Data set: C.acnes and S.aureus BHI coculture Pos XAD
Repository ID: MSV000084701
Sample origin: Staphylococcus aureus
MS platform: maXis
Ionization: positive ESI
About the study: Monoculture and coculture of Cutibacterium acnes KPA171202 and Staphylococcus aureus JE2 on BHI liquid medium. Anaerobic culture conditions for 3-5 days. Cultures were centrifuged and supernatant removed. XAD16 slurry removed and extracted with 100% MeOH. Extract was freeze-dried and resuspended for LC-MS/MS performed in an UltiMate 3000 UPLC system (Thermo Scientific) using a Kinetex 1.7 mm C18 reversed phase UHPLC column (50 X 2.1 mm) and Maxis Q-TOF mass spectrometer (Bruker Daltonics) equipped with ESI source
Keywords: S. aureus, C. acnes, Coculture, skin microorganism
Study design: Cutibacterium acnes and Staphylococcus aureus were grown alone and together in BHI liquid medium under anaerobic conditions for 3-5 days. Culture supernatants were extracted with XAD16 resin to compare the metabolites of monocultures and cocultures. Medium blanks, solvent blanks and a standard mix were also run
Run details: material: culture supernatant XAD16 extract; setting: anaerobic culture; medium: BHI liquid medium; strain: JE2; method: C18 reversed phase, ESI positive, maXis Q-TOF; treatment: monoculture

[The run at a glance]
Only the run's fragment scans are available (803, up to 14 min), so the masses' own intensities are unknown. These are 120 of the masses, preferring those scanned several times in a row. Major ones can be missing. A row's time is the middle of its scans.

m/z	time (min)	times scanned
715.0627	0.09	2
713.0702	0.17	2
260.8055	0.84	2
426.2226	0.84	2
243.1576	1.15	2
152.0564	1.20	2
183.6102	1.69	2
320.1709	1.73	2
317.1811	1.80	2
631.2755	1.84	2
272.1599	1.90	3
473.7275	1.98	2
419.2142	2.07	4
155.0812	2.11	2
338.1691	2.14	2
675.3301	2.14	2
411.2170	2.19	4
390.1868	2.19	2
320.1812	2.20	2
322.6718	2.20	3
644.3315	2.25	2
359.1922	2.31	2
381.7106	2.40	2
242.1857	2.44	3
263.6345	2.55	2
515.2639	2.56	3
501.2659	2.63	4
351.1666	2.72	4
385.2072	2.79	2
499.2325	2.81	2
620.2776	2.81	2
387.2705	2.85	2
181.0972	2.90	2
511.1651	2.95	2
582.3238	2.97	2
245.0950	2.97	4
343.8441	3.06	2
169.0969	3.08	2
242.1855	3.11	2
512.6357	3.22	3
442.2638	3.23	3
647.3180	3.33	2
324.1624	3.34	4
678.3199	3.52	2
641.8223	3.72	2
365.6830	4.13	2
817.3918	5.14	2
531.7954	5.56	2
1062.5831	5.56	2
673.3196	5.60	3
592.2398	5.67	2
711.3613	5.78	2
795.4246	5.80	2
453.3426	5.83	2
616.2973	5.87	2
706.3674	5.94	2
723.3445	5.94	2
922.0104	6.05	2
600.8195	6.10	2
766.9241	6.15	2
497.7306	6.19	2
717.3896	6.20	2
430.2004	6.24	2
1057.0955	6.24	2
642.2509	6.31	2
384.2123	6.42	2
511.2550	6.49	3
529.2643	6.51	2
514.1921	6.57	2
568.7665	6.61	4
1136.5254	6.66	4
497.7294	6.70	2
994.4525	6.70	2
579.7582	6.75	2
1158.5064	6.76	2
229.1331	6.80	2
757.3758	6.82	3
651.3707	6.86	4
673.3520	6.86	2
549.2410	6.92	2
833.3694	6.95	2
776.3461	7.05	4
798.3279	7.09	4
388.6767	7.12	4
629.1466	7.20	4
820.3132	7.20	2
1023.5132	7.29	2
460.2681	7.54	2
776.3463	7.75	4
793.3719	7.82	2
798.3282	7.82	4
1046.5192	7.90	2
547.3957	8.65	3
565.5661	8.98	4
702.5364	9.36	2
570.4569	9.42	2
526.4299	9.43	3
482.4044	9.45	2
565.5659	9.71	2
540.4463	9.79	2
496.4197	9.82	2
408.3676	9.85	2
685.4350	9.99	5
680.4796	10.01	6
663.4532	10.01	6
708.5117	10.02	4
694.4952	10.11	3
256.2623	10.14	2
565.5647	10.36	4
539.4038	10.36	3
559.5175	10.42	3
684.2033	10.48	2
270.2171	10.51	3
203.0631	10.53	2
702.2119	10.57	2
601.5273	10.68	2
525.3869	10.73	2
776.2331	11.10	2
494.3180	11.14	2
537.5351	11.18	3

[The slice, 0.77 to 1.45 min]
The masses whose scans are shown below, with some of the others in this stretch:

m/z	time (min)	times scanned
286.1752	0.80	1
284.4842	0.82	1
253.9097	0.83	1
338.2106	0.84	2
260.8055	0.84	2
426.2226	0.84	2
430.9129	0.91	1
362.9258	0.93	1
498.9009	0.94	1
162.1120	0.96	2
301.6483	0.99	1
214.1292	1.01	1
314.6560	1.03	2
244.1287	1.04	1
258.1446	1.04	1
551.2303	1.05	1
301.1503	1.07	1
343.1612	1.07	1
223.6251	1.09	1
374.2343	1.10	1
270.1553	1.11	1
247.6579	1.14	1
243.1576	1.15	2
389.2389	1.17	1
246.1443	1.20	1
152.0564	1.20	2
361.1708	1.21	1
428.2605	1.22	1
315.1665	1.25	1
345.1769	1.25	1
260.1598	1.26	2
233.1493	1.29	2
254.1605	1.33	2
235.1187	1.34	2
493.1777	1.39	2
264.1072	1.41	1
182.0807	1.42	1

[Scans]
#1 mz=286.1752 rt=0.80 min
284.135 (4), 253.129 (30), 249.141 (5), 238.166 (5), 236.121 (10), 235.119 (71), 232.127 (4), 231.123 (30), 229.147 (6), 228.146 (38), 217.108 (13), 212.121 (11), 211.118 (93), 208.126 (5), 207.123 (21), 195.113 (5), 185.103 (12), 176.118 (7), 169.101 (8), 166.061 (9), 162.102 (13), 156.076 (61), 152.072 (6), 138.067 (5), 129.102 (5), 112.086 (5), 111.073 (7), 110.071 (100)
By mass alone: 156.076 C6H10N3O2+. Formula: undetermined. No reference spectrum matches.

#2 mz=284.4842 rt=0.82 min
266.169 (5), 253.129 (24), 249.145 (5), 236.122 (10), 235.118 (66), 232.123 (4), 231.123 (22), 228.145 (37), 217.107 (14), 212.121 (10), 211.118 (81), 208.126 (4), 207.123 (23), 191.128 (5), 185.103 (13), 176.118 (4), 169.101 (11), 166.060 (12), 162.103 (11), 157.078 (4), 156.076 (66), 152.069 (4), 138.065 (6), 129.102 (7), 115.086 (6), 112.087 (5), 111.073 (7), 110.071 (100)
Formula: undetermined. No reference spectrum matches.

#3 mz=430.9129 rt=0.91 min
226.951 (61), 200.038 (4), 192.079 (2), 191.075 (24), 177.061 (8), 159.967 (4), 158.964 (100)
Likely salt cluster ion. (p = 0.95)

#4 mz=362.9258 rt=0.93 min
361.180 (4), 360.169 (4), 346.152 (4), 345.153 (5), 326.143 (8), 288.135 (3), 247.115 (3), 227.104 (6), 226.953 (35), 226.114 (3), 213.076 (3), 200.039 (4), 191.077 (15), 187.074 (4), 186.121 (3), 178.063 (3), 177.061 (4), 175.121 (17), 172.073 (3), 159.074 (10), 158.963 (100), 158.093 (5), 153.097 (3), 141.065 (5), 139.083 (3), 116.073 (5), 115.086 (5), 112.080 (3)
Likely salt cluster ion. (p = 0.96)

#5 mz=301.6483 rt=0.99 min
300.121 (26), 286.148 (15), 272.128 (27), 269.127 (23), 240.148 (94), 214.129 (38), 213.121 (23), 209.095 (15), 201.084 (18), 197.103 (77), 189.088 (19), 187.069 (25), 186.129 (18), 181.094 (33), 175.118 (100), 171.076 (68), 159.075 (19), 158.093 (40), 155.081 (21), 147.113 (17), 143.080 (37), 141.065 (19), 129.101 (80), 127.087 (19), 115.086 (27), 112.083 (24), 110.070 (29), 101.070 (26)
By mass alone: 101.070 C4H9N2O+. Formula: undetermined. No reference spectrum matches.

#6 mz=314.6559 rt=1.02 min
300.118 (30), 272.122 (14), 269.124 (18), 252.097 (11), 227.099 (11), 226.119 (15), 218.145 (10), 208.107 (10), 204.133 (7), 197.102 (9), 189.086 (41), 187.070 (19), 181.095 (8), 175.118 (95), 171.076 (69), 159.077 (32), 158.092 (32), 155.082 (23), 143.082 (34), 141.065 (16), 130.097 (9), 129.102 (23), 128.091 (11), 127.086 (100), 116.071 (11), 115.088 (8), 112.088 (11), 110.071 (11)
By mass alone: 110.071 C5H8N3+. Formula: undetermined. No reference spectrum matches.

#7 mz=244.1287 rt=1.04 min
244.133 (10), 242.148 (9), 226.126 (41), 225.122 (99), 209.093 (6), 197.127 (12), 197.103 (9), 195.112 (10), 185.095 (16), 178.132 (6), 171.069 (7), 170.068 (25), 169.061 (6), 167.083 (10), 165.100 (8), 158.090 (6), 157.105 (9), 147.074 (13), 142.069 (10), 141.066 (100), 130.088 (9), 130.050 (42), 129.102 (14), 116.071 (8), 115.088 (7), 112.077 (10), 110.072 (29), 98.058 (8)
Ion formula probably C10H18N3O4+.

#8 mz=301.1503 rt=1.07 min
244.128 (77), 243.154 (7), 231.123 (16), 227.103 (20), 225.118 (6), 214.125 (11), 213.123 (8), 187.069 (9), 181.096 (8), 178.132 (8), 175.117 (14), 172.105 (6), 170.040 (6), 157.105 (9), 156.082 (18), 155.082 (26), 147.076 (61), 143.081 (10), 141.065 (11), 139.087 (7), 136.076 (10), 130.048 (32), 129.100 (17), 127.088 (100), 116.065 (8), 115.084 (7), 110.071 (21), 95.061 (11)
C12H21N4O5+; most likely C12H20N4O5 as [M+H]+. No structure assigned. (p = 0.93). Class: Polypeptides.
Possible structures for C12H20N4O5 [M+H]+ (probability):
  Gly-Pro-Gln, NCC(=O)N1CCCC1C(=O)NC(CCC(N)=O)C(=O)O: 49%
  other: 51%

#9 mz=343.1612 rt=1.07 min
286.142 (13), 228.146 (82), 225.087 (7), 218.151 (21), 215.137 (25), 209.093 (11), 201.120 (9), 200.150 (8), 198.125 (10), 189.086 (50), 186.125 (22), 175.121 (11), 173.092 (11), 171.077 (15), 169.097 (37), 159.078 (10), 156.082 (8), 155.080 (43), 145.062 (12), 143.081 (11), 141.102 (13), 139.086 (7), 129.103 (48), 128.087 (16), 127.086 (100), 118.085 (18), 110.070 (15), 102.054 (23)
By mass alone: 143.081 C6H11N2O2+, 129.103 C6H13N2O+, 102.054 C4H8NO2+. Formula: undetermined. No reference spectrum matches.

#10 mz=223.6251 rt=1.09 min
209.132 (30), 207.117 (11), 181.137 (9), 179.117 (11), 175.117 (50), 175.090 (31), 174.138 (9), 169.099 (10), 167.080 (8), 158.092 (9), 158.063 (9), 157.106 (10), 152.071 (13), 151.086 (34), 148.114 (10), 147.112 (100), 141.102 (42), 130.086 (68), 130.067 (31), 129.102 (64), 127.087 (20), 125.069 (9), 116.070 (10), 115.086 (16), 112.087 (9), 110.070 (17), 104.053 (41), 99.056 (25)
Formula: undetermined. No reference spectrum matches.

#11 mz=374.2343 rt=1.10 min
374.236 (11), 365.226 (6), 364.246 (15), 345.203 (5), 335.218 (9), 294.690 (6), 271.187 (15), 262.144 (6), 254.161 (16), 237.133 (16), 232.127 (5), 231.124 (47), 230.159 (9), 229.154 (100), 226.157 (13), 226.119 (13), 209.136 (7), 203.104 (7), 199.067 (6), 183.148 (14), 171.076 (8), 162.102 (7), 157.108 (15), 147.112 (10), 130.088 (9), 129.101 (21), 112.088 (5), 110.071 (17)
By mass alone: 171.076 C7H11N2O3+, 162.102 C9H12N3+, 157.108 C6H13N4O+, 147.112 C6H15N2O2+, 110.071 C5H8N3+. Commonly read as 110.071 (histidine immonium), though other structures fit. Formula: undetermined. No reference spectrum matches.

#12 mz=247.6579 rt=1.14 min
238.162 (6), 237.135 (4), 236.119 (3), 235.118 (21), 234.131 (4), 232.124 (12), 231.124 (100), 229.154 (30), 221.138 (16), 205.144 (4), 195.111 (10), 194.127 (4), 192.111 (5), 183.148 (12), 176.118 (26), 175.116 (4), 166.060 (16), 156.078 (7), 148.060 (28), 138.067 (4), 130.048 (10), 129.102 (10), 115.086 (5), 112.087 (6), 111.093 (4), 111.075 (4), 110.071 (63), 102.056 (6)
Formula: undetermined. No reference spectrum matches.

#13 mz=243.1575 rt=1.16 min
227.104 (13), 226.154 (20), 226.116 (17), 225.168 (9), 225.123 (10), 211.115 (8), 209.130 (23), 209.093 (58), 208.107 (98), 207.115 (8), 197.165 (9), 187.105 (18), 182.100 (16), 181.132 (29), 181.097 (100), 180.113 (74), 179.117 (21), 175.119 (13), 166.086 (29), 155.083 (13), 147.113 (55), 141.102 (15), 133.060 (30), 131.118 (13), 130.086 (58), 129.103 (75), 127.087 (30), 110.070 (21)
By mass alone: 110.070 C5H8N3+. Commonly read as 110.070 (histidine immonium), though other structures fit. Formula: undetermined. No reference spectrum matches.

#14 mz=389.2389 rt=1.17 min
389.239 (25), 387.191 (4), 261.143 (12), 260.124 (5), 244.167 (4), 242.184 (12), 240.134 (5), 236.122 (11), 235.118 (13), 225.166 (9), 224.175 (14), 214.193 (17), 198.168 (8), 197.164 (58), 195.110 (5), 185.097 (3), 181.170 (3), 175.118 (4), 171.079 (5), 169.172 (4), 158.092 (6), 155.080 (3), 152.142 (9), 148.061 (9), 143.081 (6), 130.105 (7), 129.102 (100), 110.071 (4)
C17H33N4O6+; most likely C17H32N4O6 as [M+H]+. No structure assigned. (p = 0.97). Class: Polypeptides.
Possible structures for C17H32N4O6 [M+H]+ (probability):
  Lys-Leu-Glu, CC(C)CC(NC(=O)C(N)CCCCN)C(=O)NC(CCC(=O)O)C(=O)O: 8%
  Lys-Ile-Glu, CCC(C)C(NC(=O)C(N)CCCCN)C(=O)NC(CCC(=O)O)C(=O)O: 6%
  other: 86%

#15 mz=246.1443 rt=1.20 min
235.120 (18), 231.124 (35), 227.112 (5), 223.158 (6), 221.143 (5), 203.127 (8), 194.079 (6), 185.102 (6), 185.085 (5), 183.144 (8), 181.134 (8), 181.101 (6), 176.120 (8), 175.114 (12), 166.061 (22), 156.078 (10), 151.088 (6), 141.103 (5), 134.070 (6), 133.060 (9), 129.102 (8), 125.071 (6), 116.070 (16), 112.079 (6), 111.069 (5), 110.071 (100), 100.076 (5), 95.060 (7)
C10H20N3O4+; most likely C10H19N3O4 as [M+H]+. No structure assigned. This scan alone may not settle the call. (p = 0.86)

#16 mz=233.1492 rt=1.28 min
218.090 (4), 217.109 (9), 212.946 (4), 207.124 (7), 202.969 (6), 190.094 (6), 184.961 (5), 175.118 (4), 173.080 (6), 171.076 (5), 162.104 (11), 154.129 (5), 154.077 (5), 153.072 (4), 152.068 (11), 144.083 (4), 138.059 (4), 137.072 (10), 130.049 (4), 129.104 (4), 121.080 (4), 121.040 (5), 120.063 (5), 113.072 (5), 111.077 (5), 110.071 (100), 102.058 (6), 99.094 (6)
By mass alone: 110.071 C5H8N3+. Commonly read as 110.071 (histidine immonium), though other structures fit. Formula: undetermined. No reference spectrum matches.

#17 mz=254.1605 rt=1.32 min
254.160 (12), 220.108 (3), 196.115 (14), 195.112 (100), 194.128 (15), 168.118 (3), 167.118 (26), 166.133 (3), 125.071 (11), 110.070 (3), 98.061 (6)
Tentatively Verpacamide A, NC(N)=NCCCC1NC(=O)C2CCCN2C1=O or a related isomer (C11H19N5O2, [M+H]+). (p = 0.59) Class: Carboxylic acids and derivatives.

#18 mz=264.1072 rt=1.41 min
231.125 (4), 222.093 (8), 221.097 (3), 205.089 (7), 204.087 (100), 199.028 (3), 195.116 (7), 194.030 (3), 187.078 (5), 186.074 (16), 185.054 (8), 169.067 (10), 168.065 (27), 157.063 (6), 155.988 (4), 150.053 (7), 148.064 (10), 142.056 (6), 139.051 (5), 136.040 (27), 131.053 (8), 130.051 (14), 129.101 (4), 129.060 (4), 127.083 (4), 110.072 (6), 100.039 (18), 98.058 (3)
Mass differences fit C2H4O2 to 204.087. C10H18NO7+; most likely C10H17NO7 as [M+H]+. No structure assigned. This scan alone may not settle the call. (p = 0.81)

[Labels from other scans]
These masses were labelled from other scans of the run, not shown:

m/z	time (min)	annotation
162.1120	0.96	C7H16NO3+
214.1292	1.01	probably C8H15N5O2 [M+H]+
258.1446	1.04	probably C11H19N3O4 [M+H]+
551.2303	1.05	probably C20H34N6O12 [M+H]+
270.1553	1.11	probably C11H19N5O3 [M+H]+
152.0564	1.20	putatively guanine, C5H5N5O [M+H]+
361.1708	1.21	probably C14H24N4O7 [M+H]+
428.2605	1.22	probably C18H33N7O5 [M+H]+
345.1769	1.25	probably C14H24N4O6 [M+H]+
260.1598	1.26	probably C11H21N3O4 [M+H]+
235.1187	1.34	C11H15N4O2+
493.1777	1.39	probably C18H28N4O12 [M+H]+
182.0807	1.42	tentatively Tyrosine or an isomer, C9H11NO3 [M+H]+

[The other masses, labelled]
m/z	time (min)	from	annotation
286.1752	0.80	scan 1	no label
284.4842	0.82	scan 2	no label
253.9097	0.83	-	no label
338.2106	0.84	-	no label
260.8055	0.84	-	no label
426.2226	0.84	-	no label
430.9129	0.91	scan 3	probably a salt cluster ion
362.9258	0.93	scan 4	probably a salt cluster ion
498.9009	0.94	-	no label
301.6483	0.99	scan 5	no label
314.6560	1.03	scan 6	no label
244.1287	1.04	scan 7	tentatively C10H18N3O4+
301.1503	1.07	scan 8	probably C12H20N4O5 [M+H]+
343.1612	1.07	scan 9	no label
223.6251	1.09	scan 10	no label
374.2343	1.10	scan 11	no label
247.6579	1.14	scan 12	no label
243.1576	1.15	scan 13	no label
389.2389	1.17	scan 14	probably C17H32N4O6 [M+H]+
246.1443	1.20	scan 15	probably C10H19N3O4 [M+H]+
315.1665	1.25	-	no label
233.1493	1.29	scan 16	no label
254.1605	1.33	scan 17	tentatively Verpacamide A or an isomer, C11H19N5O2 [M+H]+
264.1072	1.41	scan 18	probably C10H17NO7 [M+H]+